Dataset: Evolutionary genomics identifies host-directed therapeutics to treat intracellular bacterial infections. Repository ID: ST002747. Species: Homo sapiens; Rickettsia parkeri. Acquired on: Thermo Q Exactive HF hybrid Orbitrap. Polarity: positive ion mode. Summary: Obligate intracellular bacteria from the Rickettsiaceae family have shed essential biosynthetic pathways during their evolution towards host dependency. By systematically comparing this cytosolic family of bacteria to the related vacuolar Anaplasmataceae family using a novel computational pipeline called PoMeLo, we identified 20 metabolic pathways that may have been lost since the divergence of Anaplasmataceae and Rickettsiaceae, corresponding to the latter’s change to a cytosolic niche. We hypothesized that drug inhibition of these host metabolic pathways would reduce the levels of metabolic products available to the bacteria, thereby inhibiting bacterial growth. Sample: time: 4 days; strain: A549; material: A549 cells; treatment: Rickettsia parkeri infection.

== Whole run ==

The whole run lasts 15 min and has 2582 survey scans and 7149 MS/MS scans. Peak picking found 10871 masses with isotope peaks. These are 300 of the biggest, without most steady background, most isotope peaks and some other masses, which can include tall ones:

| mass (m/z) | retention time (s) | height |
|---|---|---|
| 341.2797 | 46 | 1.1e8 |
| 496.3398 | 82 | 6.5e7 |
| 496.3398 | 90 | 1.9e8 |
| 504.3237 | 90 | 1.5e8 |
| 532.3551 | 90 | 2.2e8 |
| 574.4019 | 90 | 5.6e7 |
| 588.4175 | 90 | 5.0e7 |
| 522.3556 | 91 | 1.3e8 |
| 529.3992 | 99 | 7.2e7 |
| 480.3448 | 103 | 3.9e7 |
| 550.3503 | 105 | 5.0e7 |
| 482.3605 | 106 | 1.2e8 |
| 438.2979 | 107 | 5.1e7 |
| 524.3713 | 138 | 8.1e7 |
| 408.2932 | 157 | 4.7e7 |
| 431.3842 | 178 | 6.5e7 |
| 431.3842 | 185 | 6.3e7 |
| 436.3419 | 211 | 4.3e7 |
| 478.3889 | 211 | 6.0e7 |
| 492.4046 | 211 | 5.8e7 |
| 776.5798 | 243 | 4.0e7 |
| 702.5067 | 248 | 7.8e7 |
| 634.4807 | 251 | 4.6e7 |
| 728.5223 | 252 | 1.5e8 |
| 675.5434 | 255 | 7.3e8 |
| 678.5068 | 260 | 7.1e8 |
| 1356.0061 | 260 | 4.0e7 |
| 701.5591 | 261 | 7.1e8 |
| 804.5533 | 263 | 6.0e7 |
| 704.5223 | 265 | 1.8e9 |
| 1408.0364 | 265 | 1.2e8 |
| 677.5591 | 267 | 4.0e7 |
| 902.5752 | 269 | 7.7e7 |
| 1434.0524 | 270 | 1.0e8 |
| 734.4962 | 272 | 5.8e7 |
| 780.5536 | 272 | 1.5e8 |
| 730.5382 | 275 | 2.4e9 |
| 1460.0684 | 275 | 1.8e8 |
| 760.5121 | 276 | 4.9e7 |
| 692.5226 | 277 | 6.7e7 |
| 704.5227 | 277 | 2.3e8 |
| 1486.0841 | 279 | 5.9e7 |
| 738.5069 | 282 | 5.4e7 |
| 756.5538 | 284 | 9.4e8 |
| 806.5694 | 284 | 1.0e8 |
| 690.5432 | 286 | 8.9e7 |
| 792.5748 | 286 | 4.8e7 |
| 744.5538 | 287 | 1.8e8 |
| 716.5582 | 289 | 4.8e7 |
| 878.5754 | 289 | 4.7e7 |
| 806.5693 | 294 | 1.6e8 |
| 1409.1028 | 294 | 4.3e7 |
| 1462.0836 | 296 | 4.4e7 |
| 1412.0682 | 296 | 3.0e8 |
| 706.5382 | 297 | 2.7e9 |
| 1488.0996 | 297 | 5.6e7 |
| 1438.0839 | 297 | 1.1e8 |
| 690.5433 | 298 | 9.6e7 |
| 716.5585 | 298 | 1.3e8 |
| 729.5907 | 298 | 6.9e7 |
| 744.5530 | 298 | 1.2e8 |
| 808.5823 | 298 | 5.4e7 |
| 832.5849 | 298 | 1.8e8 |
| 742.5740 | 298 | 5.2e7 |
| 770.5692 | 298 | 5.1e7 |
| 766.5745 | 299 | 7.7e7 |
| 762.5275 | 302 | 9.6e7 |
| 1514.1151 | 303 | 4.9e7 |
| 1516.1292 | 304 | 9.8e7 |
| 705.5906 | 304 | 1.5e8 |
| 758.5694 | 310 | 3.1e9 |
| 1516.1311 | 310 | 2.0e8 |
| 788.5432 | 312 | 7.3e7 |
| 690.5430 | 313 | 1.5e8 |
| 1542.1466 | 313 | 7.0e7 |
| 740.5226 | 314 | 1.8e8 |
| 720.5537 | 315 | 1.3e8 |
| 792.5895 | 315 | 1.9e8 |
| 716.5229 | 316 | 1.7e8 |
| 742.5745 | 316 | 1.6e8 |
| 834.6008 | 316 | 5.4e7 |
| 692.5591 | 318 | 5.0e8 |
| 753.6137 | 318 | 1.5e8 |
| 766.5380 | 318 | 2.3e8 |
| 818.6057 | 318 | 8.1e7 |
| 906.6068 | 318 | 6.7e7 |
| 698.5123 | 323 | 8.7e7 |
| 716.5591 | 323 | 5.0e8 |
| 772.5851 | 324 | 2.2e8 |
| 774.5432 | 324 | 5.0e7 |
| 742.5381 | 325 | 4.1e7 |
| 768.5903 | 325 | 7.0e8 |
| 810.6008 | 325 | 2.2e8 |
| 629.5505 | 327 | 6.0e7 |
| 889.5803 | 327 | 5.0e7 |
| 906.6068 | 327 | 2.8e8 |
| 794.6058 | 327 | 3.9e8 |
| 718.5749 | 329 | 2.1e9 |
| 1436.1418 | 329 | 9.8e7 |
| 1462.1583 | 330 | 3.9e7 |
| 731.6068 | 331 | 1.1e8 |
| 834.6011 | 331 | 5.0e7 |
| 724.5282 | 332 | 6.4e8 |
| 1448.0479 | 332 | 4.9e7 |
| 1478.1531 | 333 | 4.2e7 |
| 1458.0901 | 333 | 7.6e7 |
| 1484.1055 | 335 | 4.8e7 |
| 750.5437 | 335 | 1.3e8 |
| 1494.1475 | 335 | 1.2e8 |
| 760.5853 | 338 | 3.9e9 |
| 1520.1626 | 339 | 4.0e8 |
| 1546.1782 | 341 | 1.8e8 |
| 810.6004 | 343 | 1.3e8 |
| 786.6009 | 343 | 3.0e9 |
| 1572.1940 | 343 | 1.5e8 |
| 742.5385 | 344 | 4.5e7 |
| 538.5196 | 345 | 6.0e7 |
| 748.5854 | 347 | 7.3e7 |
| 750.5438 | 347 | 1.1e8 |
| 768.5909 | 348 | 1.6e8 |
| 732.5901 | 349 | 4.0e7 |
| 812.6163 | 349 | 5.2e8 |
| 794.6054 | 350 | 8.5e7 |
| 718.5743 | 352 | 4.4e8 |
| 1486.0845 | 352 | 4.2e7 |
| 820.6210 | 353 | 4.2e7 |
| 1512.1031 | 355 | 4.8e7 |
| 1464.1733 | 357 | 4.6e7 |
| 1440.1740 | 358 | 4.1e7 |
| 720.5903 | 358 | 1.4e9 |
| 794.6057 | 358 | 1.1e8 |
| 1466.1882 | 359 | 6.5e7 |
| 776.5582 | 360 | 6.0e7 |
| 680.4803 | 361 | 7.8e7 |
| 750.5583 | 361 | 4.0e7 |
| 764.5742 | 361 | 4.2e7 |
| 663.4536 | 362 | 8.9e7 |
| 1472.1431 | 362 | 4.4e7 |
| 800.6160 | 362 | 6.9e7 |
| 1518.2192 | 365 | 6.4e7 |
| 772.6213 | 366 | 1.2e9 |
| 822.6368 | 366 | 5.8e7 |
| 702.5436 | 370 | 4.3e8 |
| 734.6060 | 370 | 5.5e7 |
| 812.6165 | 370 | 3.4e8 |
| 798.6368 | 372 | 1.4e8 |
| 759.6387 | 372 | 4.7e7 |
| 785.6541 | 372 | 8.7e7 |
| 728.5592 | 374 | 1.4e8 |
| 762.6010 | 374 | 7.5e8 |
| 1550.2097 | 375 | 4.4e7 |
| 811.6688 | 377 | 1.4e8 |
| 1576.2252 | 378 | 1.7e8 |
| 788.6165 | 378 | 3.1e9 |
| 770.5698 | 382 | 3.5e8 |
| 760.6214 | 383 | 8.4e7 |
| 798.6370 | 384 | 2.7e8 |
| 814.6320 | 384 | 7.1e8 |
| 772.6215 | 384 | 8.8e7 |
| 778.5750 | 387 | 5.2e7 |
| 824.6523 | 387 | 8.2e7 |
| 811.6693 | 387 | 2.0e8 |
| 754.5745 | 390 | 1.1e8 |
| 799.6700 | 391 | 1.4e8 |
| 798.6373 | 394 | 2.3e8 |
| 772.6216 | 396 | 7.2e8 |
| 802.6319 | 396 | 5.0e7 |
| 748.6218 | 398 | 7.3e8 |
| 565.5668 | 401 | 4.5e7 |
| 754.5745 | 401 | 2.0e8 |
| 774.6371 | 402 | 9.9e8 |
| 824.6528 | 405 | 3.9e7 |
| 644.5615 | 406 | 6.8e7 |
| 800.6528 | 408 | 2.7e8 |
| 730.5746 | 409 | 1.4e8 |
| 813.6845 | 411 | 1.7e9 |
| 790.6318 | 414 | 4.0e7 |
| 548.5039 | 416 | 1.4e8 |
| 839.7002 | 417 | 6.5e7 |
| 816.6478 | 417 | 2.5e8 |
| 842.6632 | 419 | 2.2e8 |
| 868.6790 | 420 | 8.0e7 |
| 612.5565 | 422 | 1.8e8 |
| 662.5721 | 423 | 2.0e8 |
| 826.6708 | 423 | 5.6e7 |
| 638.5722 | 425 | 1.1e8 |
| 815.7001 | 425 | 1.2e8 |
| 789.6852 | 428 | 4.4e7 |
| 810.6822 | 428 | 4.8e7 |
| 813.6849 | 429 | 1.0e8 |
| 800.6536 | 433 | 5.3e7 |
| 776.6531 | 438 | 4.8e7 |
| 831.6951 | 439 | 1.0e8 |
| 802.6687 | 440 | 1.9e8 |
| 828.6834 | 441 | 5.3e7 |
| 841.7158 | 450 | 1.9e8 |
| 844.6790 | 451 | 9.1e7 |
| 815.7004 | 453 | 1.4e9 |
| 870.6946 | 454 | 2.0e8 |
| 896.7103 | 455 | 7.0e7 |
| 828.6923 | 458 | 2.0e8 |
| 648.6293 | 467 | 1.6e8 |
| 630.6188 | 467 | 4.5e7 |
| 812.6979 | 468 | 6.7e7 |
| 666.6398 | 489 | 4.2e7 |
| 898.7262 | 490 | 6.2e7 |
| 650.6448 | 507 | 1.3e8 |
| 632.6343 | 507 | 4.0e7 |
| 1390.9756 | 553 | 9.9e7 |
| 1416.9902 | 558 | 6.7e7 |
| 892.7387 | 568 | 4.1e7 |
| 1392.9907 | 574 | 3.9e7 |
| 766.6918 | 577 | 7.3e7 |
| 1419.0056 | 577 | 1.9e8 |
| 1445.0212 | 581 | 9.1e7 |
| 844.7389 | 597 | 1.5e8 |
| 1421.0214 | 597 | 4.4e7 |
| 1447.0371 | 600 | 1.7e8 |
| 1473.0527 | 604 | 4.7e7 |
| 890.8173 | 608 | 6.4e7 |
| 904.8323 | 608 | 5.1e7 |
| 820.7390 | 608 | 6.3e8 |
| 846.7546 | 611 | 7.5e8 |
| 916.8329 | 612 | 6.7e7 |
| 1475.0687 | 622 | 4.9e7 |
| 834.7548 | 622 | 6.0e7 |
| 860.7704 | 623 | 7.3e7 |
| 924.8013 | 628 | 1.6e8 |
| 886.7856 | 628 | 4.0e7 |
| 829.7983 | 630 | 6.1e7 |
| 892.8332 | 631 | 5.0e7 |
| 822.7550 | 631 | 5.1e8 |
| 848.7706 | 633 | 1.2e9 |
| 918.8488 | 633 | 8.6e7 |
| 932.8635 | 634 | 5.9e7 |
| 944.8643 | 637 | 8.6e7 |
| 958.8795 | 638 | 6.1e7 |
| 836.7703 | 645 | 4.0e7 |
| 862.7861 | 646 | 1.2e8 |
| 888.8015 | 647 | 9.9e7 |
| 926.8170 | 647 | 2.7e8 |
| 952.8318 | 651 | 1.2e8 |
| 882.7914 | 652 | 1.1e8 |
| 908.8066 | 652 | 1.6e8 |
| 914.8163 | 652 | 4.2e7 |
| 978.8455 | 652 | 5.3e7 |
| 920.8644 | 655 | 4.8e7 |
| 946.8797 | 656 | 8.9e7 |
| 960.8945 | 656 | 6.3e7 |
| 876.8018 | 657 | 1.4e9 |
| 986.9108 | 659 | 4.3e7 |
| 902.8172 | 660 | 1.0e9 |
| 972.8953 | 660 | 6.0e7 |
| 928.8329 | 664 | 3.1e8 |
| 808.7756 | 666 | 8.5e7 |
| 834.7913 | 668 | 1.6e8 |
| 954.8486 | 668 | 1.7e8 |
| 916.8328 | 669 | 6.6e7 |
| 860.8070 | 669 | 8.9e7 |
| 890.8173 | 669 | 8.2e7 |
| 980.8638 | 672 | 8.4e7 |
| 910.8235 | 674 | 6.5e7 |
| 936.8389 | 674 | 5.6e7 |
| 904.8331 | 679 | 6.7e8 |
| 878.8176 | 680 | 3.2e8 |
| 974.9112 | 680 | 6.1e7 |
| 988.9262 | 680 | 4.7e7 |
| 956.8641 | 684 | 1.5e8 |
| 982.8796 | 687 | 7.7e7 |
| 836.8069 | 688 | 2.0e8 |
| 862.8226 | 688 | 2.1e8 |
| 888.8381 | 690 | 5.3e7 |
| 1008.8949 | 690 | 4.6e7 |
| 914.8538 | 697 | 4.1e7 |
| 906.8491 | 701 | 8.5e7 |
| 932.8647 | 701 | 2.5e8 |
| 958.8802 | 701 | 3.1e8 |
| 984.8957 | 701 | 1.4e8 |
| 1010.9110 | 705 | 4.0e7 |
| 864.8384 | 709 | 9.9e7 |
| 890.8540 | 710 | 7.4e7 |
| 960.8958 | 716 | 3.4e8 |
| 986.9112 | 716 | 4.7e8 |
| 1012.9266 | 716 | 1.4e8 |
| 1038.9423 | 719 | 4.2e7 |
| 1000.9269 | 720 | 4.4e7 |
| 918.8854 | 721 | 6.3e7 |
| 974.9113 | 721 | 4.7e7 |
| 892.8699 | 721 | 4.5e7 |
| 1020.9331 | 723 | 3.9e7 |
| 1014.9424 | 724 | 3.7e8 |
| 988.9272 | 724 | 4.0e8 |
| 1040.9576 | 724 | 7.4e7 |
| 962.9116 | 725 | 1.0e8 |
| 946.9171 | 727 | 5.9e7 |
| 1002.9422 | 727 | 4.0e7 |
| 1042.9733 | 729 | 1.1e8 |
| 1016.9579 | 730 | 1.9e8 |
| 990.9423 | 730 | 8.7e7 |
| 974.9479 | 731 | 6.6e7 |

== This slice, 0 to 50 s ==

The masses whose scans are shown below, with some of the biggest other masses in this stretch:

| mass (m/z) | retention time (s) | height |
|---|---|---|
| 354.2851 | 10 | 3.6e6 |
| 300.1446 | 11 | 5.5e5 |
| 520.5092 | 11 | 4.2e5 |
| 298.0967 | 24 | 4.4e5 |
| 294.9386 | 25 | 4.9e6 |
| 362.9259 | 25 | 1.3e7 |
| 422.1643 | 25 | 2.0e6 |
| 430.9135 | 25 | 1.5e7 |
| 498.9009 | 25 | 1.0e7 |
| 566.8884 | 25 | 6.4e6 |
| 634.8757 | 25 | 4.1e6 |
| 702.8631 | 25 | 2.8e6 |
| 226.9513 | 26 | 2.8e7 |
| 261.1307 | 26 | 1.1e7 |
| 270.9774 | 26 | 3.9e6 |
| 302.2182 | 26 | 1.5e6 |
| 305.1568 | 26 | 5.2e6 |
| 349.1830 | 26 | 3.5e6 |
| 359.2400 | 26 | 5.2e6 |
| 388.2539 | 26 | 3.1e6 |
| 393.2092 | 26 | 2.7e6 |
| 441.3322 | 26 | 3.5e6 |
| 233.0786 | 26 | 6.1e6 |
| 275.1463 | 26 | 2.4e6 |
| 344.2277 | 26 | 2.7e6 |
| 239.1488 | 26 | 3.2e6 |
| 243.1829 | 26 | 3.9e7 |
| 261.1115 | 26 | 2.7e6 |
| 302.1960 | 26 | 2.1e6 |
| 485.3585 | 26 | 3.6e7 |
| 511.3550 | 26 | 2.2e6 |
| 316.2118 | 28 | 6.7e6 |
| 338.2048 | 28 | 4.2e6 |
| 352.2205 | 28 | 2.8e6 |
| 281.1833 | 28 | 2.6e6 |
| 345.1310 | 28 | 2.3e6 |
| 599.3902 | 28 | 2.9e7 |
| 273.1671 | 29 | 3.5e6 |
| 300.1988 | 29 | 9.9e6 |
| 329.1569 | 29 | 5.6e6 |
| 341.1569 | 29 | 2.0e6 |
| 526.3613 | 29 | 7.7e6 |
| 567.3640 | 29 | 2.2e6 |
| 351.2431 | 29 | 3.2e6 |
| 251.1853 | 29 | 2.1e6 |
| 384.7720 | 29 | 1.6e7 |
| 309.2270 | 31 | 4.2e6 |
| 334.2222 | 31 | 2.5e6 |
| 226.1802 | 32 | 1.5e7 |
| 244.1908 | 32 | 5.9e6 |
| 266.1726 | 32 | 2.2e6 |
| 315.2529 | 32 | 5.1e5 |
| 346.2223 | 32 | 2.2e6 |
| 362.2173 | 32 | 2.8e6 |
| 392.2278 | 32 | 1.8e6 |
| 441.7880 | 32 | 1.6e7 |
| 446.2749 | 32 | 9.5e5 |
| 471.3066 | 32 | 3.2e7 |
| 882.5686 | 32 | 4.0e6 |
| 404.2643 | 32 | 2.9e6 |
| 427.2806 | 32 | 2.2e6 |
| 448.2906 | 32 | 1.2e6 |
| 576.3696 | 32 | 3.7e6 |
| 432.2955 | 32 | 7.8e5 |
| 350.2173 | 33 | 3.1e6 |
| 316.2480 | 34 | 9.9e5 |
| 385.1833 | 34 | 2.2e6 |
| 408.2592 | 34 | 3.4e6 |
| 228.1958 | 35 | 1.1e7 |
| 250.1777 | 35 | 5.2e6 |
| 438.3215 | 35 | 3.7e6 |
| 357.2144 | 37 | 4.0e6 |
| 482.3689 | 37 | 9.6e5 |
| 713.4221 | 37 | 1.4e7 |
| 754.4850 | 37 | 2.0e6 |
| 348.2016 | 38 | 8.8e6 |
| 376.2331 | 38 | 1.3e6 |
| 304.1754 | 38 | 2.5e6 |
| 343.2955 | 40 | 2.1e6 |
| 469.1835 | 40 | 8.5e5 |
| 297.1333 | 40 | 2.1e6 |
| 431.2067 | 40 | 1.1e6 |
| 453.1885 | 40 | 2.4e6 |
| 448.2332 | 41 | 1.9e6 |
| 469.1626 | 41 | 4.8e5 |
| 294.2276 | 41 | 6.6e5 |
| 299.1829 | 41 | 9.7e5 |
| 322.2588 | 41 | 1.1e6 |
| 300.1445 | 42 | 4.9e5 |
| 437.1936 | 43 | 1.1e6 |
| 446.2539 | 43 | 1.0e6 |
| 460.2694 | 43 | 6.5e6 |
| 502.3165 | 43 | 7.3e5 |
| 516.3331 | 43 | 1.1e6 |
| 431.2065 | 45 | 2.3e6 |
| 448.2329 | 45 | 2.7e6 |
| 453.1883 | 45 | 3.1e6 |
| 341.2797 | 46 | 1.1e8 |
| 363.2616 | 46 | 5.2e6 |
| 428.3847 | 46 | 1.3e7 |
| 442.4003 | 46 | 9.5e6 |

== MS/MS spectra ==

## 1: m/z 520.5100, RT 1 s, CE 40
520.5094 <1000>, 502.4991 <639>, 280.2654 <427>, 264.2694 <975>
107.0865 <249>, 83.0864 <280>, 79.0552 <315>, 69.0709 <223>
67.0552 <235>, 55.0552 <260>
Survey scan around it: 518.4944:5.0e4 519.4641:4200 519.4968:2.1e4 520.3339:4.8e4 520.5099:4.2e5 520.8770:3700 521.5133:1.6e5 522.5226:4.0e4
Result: Level 3: Cer 18:1;O2/16:0 | C34H67NO3 | [M+H-H2O]+. Double-bond positions are not determined.
Peaks: m/z 55.0552 C4H7+; m/z 67.0552 C5H7+; m/z 69.0709 C5H9+; m/z 79.0552 C6H7+; m/z 83.0864 C6H11+; m/z 107.0865 C8H11+; m/z 264.2694 C18H34N+; m/z 280.2654 C18H34NO+; m/z 520.5094 C34H66NO2+ precursor

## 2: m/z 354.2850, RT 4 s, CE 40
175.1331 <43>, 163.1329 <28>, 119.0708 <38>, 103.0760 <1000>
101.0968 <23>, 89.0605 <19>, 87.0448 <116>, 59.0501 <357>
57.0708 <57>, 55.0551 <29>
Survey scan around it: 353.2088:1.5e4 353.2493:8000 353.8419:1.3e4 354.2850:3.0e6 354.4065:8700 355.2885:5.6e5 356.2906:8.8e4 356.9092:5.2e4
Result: C17H40NO6+; most likely C17H36O6 as [M+NH4]+. No structure assigned. Estimated probability 0.95. Likely class: Organooxygen compounds.
Peaks: m/z 57.0708 C4H9+; m/z 59.0501 C3H7O+; m/z 87.0448 C4H7O2+; m/z 103.0760 C5H11O2+; m/z 175.1331 C9H19O3+
Structure candidates for C17H36O6 [M+NH4]+, most likely first: CCCCOCCOCCOCOCCOCCOCCCC 38%; other 62%

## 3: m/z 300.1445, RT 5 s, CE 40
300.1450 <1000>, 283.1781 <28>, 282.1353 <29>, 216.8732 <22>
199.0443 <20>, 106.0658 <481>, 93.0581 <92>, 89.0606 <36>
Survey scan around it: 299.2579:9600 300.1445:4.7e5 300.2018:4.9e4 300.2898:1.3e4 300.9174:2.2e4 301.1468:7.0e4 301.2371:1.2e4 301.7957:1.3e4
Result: Formula C14H21NO6 ([M+H]+), rings plus double bonds: 5. No structure assigned.
Peaks: m/z 89.0606 C4H9O2+; m/z 93.0581 C6H7N+•; m/z 106.0658 C7H8N+; m/z 282.1353 C14H20NO5+ loss of H2O; m/z 300.1450 C14H22NO6+ precursor

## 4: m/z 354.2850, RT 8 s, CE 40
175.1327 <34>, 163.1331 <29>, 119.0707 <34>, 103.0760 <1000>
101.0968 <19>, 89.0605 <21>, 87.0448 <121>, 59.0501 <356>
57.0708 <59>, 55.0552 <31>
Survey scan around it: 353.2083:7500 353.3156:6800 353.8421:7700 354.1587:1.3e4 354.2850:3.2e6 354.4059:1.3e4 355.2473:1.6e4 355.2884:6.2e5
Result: C17H40NO6+; most likely C17H36O6 as [M+NH4]+. No structure assigned. Estimated probability 0.95.
Peaks: m/z 57.0708 C4H9+; m/z 59.0501 C3H7O+; m/z 87.0448 C4H7O2+; m/z 103.0760 C5H11O2+
Structure candidates for C17H36O6 [M+NH4]+, most likely first: CCCCOCCOCCOCOCCOCCOCCCC 38%; other 62%

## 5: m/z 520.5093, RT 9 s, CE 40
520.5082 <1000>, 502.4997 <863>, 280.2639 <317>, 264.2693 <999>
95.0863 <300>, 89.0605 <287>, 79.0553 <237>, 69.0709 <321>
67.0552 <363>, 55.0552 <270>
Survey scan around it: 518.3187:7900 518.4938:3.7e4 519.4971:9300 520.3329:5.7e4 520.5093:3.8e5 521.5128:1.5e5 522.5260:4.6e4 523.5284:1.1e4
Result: Level 3: Cer 18:1;O2/16:0 | C34H67NO3 | [M+H-H2O]+. Double-bond positions are not determined.
Peaks: m/z 55.0552 C4H7+; m/z 67.0552 C5H7+; m/z 69.0709 C5H9+; m/z 79.0553 C6H7+; m/z 95.0863 C7H11+; m/z 520.5082 C34H66NO2+ precursor

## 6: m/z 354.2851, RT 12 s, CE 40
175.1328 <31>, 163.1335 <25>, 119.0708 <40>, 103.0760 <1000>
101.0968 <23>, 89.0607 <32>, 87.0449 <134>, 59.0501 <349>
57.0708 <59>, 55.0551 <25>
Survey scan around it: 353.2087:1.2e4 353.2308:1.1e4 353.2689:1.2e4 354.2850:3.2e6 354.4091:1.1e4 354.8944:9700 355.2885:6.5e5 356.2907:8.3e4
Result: C17H40NO6+; most likely C17H36O6 as [M+NH4]+. No structure assigned. Estimated probability 0.95. Likely class: Organooxygen compounds.
Peaks: m/z 57.0708 C4H9+; m/z 59.0501 C3H7O+; m/z 87.0449 C4H7O2+; m/z 103.0760 C5H11O2+; m/z 119.0708 C5H11O3+
Structure candidates for C17H36O6 [M+NH4]+, most likely first: CCCCOCCOCCOCOCCOCCOCCCC 38%; other 62%

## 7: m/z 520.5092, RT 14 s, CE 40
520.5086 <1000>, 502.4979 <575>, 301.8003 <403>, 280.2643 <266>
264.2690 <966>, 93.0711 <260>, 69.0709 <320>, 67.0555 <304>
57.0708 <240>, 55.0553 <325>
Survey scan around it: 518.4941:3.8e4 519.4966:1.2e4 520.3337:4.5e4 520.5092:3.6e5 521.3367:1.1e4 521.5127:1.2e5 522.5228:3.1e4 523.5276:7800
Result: Cer 18:1;O2/16:0, C34H67NO3, [M+H-H2O]+; ceramide by its class-specific fragments.
Peaks: m/z 55.0553 C4H7+; m/z 57.0708 C4H9+; m/z 67.0555 C5H7+; m/z 69.0709 C5H9+; m/z 93.0711 C7H9+; m/z 280.2643 C18H34NO+; m/z 520.5086 C34H66NO2+ precursor

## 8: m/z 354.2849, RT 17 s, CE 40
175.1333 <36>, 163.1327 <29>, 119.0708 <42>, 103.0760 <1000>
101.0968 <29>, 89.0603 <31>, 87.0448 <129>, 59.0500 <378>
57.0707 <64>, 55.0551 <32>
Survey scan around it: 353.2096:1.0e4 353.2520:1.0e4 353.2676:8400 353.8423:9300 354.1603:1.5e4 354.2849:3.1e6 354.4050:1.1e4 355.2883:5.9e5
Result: C17H40NO6+; most likely C17H36O6 as [M+NH4]+. No structure assigned. Estimated probability 0.95.
Peaks: m/z 57.0707 C4H9+; m/z 59.0500 C3H7O+; m/z 87.0448 C4H7O2+; m/z 103.0760 C5H11O2+; m/z 119.0708 C5H11O3+
Structure candidates for C17H36O6 [M+NH4]+, most likely first: CCCCOCCOCCOCOCCOCCOCCCC 38%; other 62%

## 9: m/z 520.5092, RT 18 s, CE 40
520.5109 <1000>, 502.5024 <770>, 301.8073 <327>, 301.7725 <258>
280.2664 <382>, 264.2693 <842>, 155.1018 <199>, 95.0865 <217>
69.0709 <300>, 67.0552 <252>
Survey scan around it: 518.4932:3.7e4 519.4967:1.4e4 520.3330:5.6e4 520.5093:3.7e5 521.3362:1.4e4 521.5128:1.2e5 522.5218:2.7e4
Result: Level 3: Cer 18:1;O2/16:0 | C34H67NO3 | [M+H-H2O]+.
Peaks: m/z 67.0552 C5H7+; m/z 69.0709 C5H9+; m/z 95.0865 C7H11+; m/z 264.2693 C18H34N+; m/z 502.5024 C34H64NO+ loss of H2O; m/z 520.5109 C34H66NO2+ precursor

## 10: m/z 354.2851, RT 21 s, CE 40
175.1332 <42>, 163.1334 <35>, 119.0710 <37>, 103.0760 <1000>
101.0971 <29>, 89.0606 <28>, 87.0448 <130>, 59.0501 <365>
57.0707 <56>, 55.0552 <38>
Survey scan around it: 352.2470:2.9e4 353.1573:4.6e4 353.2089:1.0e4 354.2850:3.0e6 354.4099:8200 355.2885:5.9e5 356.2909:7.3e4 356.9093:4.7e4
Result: C17H40NO6+; most likely C17H36O6 as [M+NH4]+. No structure assigned. Estimated probability 0.95. Likely class: Organooxygen compounds.
Peaks: m/z 57.0707 C4H9+; m/z 59.0501 C3H7O+; m/z 87.0448 C4H7O2+; m/z 103.0760 C5H11O2+; m/z 175.1332 C9H19O3+
Structure candidates for C17H36O6 [M+NH4]+, most likely first: CCCCOCCOCCOCOCCOCCOCCCC 38%; other 62%

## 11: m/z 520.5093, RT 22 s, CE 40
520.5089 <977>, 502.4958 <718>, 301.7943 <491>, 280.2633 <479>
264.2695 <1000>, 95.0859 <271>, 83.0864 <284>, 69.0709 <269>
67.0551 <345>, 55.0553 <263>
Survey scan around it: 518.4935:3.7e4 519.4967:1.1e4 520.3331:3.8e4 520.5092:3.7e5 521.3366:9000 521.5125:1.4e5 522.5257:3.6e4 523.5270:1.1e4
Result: Fragments are those of a ceramide. Mass fits Cer 18:1;O2/16:0, C34H67NO3, as [M+H-H2O]+. Double-bond positions are not determined.
Peaks: m/z 55.0553 C4H7+; m/z 67.0551 C5H7+; m/z 69.0709 C5H9+; m/z 83.0864 C6H11+; m/z 95.0859 C7H11+; m/z 264.2695 C18H34N+; m/z 520.5089 C34H66NO2+ precursor

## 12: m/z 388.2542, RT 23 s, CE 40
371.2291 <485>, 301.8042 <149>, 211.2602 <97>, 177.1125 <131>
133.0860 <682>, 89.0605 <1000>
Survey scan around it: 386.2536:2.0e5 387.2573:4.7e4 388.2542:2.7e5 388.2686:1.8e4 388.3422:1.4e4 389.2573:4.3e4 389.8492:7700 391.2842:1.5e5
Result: Octaethylene glycol, OCCOCCOCCOCCOCCOCCOCCOCCO; C16H34O9, [M+NH4]+. No standard was run. Estimated probability 0.90. Likely class: Organooxygen compounds.
Peaks: m/z 89.0605 C4H9O2+ from *CCOCCO; m/z 133.0860 C6H13O3+ from *CCOCCOCCO; m/z 177.1125 C8H17O4+ from *CCOCCOCCOCCO; m/z 371.2291 C16H35O9+ loss of NH3
Structure candidates for C16H34O9 [M+NH4]+, most likely first: Octaethylene glycol, OCCOCCOCCOCCOCCOCCOCCOCCO 90%; other 10%

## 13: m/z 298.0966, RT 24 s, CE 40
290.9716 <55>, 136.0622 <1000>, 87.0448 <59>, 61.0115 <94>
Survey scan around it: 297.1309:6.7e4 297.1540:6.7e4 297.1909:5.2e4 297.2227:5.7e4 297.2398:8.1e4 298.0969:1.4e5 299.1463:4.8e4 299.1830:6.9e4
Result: Likely 5'-methylthioadenosine, CSCC1OC(n2cnc3c(N)ncnc32)C(O)C1O or a close isomer (C11H15N5O3S, [M+H]+). Estimated probability 0.76.
Peaks: m/z 61.0115 C2H5S+; m/z 87.0448 C4H7O2+; m/z 136.0622 C5H6N5+
Structure candidates for C11H15N5O3S [M+H]+, most likely first: 5'-methylthioadenosine, CSCC1OC(n2cnc3c(N)ncnc32)C(O)C1O 45%; other 55%

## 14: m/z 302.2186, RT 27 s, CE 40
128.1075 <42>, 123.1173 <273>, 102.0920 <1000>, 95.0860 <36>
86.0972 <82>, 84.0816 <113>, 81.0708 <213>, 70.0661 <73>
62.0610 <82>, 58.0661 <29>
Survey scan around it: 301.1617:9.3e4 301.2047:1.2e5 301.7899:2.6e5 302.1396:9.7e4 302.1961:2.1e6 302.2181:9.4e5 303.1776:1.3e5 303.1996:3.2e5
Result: Tentative composition C13H28N5O3+. The call may need more than this one scan. Estimated probability 0.65. The spectrum may be mixed.
Peaks: m/z 62.0610 C2H8NO+; m/z 70.0661 C4H8N+; m/z 81.0708 C6H9+; m/z 84.0816 C5H10N+; m/z 86.0972 C5H12N+; m/z 102.0920 C5H12NO+; m/z 123.1173 C9H15+; m/z 128.1075 C7H14NO+

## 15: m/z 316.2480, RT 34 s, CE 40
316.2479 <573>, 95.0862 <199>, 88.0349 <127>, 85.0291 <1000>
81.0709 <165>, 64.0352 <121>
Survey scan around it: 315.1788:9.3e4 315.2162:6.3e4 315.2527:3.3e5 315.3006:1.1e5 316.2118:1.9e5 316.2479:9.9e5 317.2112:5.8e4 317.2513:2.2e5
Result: Formula candidates: C17H34NO4+, score 0.80. If C17H34NO4+: fragments: 95.0862 C7H11+, 85.0291 C4H5O2+, 81.0709 C6H9+.

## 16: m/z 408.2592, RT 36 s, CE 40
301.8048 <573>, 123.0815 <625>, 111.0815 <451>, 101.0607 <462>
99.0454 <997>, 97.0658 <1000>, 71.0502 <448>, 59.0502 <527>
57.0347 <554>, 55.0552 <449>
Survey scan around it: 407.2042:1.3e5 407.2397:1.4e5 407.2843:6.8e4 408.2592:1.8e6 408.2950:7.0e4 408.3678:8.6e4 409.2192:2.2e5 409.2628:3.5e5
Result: Tentative composition C19H38NO8+. Estimated probability 0.51.
Peaks: m/z 55.0552 C4H7+; m/z 57.0347 C3H5O+; m/z 59.0502 C3H7O+; m/z 71.0502 C4H7O+; m/z 97.0658 C6H9O+; m/z 99.0454 C5H7O2+; m/z 101.0607 C5H9O2+; m/z 111.0815 C7H11O+; m/z 123.0815 C8H11O+

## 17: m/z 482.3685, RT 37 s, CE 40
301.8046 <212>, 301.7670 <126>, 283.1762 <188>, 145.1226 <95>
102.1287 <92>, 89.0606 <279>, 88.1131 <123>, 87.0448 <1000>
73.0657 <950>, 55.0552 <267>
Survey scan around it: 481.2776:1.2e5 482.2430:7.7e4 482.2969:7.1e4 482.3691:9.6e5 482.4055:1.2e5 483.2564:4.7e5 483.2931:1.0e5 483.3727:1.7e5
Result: C24H52NO8+; most likely C24H48O8 as [M+NH4]+. No structure assigned. Estimated probability 0.72.
Peaks: m/z 55.0552 C4H7+; m/z 73.0657 C4H9O+; m/z 87.0448 C4H7O2+; m/z 89.0606 C4H9O2+; m/z 145.1226 C8H17O2+; m/z 283.1762 C12H27O7+

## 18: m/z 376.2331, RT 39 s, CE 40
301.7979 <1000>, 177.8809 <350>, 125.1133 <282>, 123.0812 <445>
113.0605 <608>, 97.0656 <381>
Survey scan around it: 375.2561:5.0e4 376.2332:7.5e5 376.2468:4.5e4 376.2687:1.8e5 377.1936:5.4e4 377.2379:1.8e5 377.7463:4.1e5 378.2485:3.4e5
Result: Ion formula C18H34NO7+; adduct and structure open. A better scan would help confirm this.

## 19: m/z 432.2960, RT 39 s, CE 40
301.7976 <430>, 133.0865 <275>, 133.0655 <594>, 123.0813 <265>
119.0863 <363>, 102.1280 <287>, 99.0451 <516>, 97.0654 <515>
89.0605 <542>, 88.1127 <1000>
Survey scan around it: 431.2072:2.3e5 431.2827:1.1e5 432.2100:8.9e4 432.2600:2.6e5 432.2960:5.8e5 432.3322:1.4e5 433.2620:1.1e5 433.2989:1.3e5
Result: Formula candidates: C22H42NO7+, score 0.80. If C22H42NO7+: fragments: 133.0865 C6H13O3+, 133.0655 C9H9O+, 123.0813 C8H11O+, 119.0863 C9H11+, 102.1280 C6H16N+, 99.0451 C5H7O2+, 97.0654 C6H9O+, 89.0605 C4H9O2+, 88.1127 C5H14N+.

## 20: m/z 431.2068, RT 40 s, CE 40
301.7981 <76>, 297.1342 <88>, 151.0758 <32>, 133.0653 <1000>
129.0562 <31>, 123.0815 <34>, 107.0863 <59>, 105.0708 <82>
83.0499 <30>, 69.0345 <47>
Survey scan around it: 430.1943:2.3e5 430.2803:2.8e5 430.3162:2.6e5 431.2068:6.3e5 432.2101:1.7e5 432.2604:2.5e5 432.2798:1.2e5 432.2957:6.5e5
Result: C24H31O7+; most likely C24H30O7 as [M+H]+. No structure assigned. Estimated probability 0.90. Likely class: Benzene and substituted derivatives.
Peaks: m/z 69.0345 C4H5O+; m/z 105.0708 C8H9+; m/z 107.0863 C8H11+; m/z 133.0653 C9H9O+

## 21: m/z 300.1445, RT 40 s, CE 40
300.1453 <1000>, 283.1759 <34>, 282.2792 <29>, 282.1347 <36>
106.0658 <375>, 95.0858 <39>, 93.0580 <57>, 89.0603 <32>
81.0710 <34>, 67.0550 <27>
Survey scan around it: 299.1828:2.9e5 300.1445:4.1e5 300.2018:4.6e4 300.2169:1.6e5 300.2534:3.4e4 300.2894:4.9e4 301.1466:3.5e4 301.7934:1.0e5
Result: Tentative composition C14H22NO6+. The call may need more than this one scan. Estimated probability 0.63.
Peaks: m/z 67.0550 C5H7+; m/z 81.0710 C6H9+; m/z 89.0603 C4H9O2+; m/z 93.0580 C6H7N+•; m/z 95.0858 C7H11+; m/z 106.0658 C7H8N+; m/z 282.1347 C14H20NO5+ loss of H2O; m/z 300.1453 C14H22NO6+ precursor

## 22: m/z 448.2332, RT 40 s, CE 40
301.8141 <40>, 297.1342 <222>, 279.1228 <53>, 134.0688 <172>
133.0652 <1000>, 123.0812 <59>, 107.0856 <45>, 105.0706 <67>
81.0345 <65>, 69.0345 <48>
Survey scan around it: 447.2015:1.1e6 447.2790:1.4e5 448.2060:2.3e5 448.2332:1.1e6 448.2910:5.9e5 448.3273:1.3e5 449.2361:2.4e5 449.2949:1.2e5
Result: Comes out with scan 20, and the two masses fit one molecule, C24H30O7, as [M+H]+ there and [M+NH4]+ here. So this ion is probably C24H34NO7+.
Peaks: m/z 69.0345 C4H5O+; m/z 81.0345 C5H5O+; m/z 105.0706 C8H9+; m/z 107.0856 C8H11+; m/z 123.0812 C8H11O+; m/z 133.0652 C9H9O+

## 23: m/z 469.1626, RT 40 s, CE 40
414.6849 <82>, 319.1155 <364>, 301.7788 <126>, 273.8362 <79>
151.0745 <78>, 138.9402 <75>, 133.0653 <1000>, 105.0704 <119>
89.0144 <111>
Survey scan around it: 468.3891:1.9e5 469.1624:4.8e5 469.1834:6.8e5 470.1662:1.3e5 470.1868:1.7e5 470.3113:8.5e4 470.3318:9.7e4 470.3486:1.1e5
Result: Elutes with scan 20, and the two masses fit one molecule, C24H30O7, as [M+H]+ there and [M+K]+ here. The ion is then C24H30KO7+.
Peaks: m/z 105.0704 C8H9+; m/z 133.0653 C9H9O+

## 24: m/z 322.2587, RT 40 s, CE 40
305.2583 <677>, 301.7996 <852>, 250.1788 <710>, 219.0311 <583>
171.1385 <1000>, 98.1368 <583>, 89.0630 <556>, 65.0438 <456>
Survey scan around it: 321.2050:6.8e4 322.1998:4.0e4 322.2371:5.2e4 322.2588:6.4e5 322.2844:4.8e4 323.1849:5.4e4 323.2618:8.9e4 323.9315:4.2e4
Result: Tentative composition C16H36NO5+.

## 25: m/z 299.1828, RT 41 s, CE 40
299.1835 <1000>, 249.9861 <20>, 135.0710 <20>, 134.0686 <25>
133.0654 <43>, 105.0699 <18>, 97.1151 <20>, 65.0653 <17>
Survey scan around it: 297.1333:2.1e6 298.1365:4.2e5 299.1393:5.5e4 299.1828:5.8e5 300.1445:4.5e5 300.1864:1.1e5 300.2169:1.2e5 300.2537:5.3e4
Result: Ion formula C14H28NaO5+; adduct and structure open. This ion alone may not settle the call.

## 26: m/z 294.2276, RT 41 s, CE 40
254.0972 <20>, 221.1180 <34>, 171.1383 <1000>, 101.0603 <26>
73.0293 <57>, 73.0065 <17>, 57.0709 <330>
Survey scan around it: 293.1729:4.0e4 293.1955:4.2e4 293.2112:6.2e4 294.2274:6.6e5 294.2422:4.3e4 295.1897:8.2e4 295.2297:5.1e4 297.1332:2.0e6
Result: C14H32NO5+; most likely C14H28O5 as [M+NH4]+. No structure assigned. Some main peaks are unassigned, so the spectrum may be mixed.

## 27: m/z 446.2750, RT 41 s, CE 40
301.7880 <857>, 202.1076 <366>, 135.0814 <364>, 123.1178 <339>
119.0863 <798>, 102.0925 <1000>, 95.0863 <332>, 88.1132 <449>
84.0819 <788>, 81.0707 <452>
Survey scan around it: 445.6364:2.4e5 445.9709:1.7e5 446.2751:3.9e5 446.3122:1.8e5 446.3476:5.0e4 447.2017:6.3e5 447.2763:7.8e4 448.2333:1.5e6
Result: Tentative composition C22H40NO8+. A better scan would help confirm this. Estimated probability 0.84. The spectrum may be mixed.
Peaks: m/z 81.0707 C6H9+; m/z 95.0863 C7H11+; m/z 119.0863 C9H11+; m/z 123.1178 C9H15+; m/z 135.0814 C9H11O+

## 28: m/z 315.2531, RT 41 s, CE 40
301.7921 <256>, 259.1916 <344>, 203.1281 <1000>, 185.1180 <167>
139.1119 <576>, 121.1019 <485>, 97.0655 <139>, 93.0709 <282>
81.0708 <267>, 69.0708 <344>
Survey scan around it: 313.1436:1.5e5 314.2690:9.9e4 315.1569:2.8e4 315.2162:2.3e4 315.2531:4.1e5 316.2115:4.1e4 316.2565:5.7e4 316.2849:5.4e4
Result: [M+H]+ of C18H34O4; best candidate, uncertain: Dibutyl sebacate, CCCCOC(=O)CCCCCCCCC(=O)OCCCC. Estimated probability 0.68.
Peaks: m/z 69.0708 C5H9+; m/z 81.0708 C6H9+; m/z 93.0709 C7H9+; m/z 97.0655 C6H9O+; m/z 121.1019 C9H13+; m/z 139.1119 C9H15O+; m/z 185.1180 C10H17O3+; m/z 259.1916 C14H27O4+ loss of C4H8
Structure candidates for C18H34O4 [M+H]+, most likely first: Dibutyl sebacate, CCCCOC(=O)CCCCCCCCC(=O)OCCCC 68%; 1-O-butyl 10-O-(2-methylpropyl) decanedioate, CCCCOC(=O)CCCCCCCCC(=O)OCC(C)C 4%; other 28%

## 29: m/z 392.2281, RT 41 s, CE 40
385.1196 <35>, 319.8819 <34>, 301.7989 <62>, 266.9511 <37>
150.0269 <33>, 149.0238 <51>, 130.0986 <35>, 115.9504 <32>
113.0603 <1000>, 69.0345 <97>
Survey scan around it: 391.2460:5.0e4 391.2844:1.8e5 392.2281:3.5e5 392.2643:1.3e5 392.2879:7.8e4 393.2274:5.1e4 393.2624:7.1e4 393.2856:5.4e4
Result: [M+NH4]+ of C18H30O8; a weak lead is C=C(C)C(=O)OCCOCCOCCOCCOCCOC(=O)C(=C)C or something close to it. Estimated probability 0.52.
Peaks: m/z 69.0345 C4H5O+; m/z 113.0603 C6H9O2+; m/z 149.0238 C8H5O3+
Structure candidates for C18H30O8 [M+NH4]+, most likely first: C=C(C)C(=O)OCCOCCOCCOCCOCCOC(=O)C(=C)C 37%; other 63%

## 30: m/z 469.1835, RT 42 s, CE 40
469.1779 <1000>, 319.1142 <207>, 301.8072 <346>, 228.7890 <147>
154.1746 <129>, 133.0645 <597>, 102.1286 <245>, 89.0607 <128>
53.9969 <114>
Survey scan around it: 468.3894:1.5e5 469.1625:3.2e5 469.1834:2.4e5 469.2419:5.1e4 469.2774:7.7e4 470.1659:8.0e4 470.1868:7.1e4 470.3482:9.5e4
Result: By mass alone: 102.1286 C6H16N+, 89.0607 C4H9O2+. Possible markers: 89.0607 (polyethylene glycol unit). The spectrum may be mixed.

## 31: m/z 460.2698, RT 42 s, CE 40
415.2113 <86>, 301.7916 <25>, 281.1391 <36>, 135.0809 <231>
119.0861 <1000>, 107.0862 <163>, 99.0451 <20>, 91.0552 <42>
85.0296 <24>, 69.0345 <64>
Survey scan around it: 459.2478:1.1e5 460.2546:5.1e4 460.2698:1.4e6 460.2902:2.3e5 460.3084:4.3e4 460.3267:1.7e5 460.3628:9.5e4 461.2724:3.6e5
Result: Tentative composition C26H38NO6+. A better scan would help confirm this. Estimated probability 0.70.
Peaks: m/z 69.0345 C4H5O+; m/z 91.0552 C7H7+; m/z 107.0862 C8H11+; m/z 119.0861 C9H11+; m/z 135.0809 C9H11O+

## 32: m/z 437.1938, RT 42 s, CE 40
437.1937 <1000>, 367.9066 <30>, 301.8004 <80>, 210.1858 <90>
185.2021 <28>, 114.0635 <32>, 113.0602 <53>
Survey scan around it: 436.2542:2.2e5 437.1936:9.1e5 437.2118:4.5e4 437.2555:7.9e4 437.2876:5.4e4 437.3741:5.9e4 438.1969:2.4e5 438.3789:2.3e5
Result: Tentative composition C24H30NaO6+. A better scan would help confirm this.

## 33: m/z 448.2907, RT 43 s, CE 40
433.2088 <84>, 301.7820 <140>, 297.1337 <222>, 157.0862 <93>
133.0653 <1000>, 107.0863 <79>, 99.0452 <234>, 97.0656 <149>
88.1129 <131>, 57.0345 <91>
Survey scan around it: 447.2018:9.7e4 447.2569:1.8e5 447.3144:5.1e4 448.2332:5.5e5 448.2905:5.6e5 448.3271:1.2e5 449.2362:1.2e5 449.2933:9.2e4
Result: Ion formula C22H42NO8+; adduct and structure open. A better scan would help confirm this. Estimated probability 0.91. The spectrum may be mixed.
Peaks: m/z 57.0345 C3H5O+; m/z 97.0656 C6H9O+; m/z 99.0452 C5H7O2+; m/z 107.0863 C8H11+; m/z 133.0653 C9H9O+; m/z 157.0862 C8H13O3+

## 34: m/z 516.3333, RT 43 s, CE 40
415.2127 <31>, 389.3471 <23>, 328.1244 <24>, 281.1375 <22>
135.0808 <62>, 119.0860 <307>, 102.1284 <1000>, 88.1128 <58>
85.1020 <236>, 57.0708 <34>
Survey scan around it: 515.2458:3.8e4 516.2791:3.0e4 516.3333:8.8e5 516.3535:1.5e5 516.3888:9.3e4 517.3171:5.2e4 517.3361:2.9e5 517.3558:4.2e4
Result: By mass alone: 119.0860 C9H11+, 102.1284 C6H16N+, 88.1128 C5H14N+, 85.1020 C6H13+. Formula candidates: C25H51NNaO6S+, score 0.11.

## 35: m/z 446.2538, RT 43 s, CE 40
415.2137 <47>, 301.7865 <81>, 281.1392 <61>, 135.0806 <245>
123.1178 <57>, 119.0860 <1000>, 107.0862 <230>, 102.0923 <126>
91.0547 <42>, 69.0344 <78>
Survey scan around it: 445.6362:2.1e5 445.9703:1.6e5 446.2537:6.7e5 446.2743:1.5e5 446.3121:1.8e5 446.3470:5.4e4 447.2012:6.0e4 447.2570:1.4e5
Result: C25H36NO6+; most likely C25H32O6 as [M+NH4]+. No structure assigned. Estimated probability 0.86.
Peaks: m/z 69.0344 C4H5O+; m/z 91.0547 C7H7+; m/z 107.0862 C8H11+; m/z 119.0860 C9H11+; m/z 123.1178 C9H15+; m/z 135.0806 C9H11O+; m/z 281.1392 C15H21O5+; m/z 415.2137 C24H31O6+ loss of CH5N
Structure candidates for C25H32O6 [M+NH4]+, most likely first: Cc1ccc(C2OC(C(O)CO)C3OC(c4ccc(C)c(C)c4)OC(C)C3O2)cc1C 13%; Cc1ccc(C2OC3COC(c4ccc(C(C)C)cc4)OC3C(C(O)CO)O2)cc1C 9%; Cc1ccc(C2OCC3OC(c4ccc(C(C)C)cc4)OC(C(O)CO)C3O2)cc1C 5%; other 73%

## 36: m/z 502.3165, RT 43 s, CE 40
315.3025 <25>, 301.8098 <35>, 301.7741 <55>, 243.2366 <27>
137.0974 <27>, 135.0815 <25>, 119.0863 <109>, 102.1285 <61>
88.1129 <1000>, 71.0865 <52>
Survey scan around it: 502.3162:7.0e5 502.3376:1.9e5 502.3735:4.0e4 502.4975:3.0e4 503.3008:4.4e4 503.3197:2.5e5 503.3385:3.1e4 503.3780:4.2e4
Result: Formula candidates: C29H44NO6+, score 0.89. If C29H44NO6+: assigned product ions: 119.0863 C9H11+, 71.0865 C5H11+.

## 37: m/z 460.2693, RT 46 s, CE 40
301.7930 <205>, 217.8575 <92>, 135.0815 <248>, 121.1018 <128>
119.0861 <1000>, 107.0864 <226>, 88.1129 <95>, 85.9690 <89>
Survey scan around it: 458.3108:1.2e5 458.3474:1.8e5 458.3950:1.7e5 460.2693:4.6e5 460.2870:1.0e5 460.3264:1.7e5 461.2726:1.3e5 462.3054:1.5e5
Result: Tentative composition C26H38NO6+. A better scan would help confirm this. Estimated probability 0.70.
Peaks: m/z 107.0864 C8H11+; m/z 119.0861 C9H11+; m/z 121.1018 C9H13+; m/z 135.0815 C9H11O+

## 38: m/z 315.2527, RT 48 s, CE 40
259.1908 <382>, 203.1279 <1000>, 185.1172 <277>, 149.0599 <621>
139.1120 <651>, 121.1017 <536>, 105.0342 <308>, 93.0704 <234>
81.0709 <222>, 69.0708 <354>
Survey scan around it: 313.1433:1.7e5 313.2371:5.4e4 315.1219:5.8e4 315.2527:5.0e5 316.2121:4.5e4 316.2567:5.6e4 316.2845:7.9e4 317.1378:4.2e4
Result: [M+H]+ of C18H34O4, probably Dibutyl sebacate, CCCCOC(=O)CCCCCCCCC(=O)OCCCC. Estimated probability 0.84.
Peaks: m/z 69.0708 C5H9+; m/z 81.0709 C6H9+; m/z 93.0704 C7H9+; m/z 105.0342 C7H5O+; m/z 121.1017 C9H13+; m/z 139.1120 C9H15O+
Structure candidates for C18H34O4 [M+H]+, most likely first: Dibutyl sebacate, CCCCOC(=O)CCCCCCCCC(=O)OCCCC 84%; 1-O-butyl 10-O-(2-methylpropyl) decanedioate, CCCCOC(=O)CCCCCCCCC(=O)OCC(C)C 4%; other 12%

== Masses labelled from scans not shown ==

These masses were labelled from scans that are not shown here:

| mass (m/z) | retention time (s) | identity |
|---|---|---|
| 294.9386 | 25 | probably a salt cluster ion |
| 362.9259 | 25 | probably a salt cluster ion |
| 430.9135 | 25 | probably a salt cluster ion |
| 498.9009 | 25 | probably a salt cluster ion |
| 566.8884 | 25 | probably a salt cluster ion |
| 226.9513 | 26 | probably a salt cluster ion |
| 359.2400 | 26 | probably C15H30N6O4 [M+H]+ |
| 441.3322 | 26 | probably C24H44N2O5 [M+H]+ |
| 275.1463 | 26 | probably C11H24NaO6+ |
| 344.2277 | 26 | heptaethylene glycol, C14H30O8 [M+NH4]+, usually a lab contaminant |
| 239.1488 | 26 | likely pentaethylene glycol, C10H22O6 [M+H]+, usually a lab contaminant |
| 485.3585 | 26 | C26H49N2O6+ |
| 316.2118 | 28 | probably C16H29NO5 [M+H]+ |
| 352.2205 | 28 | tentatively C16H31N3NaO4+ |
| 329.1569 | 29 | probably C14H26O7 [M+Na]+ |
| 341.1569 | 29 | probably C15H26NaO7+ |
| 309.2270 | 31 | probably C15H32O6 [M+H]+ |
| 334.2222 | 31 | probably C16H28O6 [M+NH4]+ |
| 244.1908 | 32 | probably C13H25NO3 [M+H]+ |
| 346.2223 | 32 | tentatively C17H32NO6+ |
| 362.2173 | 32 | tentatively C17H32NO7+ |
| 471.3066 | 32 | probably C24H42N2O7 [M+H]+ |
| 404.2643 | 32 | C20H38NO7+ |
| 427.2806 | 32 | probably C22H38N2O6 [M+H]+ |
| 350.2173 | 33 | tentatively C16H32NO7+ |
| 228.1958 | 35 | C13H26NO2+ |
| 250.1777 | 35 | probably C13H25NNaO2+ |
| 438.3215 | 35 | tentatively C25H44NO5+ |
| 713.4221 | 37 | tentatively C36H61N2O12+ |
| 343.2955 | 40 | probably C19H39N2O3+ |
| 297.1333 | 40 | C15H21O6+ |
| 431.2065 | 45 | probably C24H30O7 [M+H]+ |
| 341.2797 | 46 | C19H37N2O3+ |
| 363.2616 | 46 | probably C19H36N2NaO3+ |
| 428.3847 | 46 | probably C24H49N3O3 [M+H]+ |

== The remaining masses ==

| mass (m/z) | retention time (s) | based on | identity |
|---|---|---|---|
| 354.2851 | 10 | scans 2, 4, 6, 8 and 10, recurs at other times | probably C17H36O6 [M+NH4]+ (perhaps background, or a peak's tail) |
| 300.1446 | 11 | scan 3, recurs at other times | probably C14H21NO6 [M+H]+ (perhaps background, or a peak's tail) |
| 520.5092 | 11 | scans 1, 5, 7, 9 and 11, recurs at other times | Cer 18:1;O2/16:0, C34H67NO3 [M+H-H2O]+ (perhaps background, or a peak's tail) |
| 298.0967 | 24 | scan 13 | likely 5'-methylthioadenosine or an isomer, C11H15N5O3S [M+H]+ |
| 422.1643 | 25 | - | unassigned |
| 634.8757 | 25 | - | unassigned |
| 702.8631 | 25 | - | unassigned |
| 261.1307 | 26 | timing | probably [M+Na]+ of the molecule that gives 239.1488 (likely pentaethylene glycol), usually a lab contaminant |
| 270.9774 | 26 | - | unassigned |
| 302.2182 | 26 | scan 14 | tentatively C13H28N5O3+ (the spectrum may be mixed) |
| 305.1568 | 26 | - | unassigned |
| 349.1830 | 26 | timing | probably [M+Na]+ of the molecule that gives 344.2277 (heptaethylene glycol), usually a lab contaminant |
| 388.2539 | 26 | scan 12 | Octaethylene glycol, C16H34O9 [M+NH4]+, usually a lab contaminant |
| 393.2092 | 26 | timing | probably [M+Na]+ of the molecule that gives 388.2539 (Octaethylene glycol), usually a lab contaminant |
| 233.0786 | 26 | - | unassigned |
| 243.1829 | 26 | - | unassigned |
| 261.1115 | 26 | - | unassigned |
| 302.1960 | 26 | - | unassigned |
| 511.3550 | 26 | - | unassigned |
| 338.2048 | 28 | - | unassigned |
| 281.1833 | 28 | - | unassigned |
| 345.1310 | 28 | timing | probably [M+K]+ of the molecule that gives 329.1569 (C14H26O7) |
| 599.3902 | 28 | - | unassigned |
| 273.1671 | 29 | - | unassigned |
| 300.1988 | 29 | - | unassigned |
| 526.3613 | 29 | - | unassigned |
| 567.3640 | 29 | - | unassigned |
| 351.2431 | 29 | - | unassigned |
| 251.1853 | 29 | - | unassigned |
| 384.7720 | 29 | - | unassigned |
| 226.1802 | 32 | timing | probably [M+H-H2O]+ of the molecule that gives 244.1908 (C13H25NO3) |
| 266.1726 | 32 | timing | probably [M+Na]+ of the molecule that gives 244.1908 (C13H25NO3) |
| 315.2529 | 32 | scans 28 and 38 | likely Dibutyl sebacate, C18H34O4 [M+H]+, usually a lab contaminant |
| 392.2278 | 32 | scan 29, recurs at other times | tentatively C=C(C)C(=O)OCCOCCOCCOCCOCCOC(=O)C(=C)C or an isomer, C18H30O8 [M+NH4]+, usually a lab contaminant (perhaps background, or a peak's tail) |
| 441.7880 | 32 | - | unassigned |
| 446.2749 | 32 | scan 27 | tentatively C22H40NO8+ (the spectrum may be mixed) |
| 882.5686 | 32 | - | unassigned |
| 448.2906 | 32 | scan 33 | probably C22H42NO8+ (the spectrum may be mixed) |
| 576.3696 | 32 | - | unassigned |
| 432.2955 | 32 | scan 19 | unassigned |
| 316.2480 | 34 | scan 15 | unassigned |
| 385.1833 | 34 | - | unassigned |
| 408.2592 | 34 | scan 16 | tentatively C19H38NO8+ |
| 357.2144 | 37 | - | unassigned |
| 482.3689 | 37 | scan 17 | probably C24H48O8 [M+NH4]+ |
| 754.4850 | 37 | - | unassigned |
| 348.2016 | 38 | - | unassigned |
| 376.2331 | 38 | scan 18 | probably C18H34NO7+ |
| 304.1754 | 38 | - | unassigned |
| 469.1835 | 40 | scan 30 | unassigned |
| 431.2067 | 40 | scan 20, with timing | probably [M+H]+ of the molecule that gives 448.2332 (C24H30O7) |
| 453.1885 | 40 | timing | probably [M+Na]+ of the molecule that gives 448.2332 (C24H30O7) |
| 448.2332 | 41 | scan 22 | probably C24H30O7 [M+NH4]+ |
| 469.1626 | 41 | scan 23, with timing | probably [M+K]+ of the molecule that gives 448.2332 (C24H30O7) |
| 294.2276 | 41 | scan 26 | probably C14H28O5 [M+NH4]+ (the spectrum may be mixed) |
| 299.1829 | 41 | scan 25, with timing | probably [M+Na]+ of the molecule that gives 294.2276 (C14H28O5) |
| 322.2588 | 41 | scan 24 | tentatively C16H36NO5+ |
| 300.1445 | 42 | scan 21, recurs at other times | tentatively C14H22NO6+ (perhaps background, or a peak's tail) |
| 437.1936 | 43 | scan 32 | tentatively C24H30NaO6+ |
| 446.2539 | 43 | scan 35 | probably C25H32O6 [M+NH4]+ |
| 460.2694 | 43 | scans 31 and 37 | tentatively C26H38NO6+ |
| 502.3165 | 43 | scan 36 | unassigned |
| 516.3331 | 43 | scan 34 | unassigned |
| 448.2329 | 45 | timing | probably [M+NH4]+ of the molecule that gives 431.2065 (C24H30O7) |
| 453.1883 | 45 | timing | probably [M+Na]+ of the molecule that gives 431.2065 (C24H30O7) |
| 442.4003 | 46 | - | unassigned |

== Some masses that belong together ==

- At 26 s, 2 masses probably come from one molecule, Octaethylene glycol (C16H34O9), usually a lab contaminant: 388.2539 [M+NH4]+ and 393.2092 [M+Na]+.
- At 26 s, 2 masses probably come from one molecule, heptaethylene glycol (C14H30O8), usually a lab contaminant: 344.2277 [M+NH4]+ and 349.1830 [M+Na]+.
- At 26 s, 2 masses probably come from one molecule, likely pentaethylene glycol (C10H22O6), usually a lab contaminant: 239.1488 [M+H]+ and 261.1307 [M+Na]+.
- At 29 s, 2 masses probably come from one molecule, C14H26O7: 329.1569 [M+Na]+ and 345.1310 [M+K]+.
- At 32 s, 3 masses probably come from one molecule, C13H25NO3: 244.1908 [M+H]+, 266.1726 [M+Na]+ and 226.1802 [M+H-H2O]+.
- At 41 s, 4 masses probably come from one molecule, C24H30O7: 448.2332 [M+NH4]+, 431.2067 [M+H]+, 453.1885 [M+Na]+ and 469.1626 [M+K]+.
- At 41 s, 2 masses probably come from one molecule, C14H28O5: 294.2276 [M+NH4]+ and 299.1829 [M+Na]+.
- At 45 s, 3 masses probably come from one molecule, C24H30O7: 431.2065 [M+H]+, 453.1883 [M+Na]+ and 448.2329 [M+NH4]+.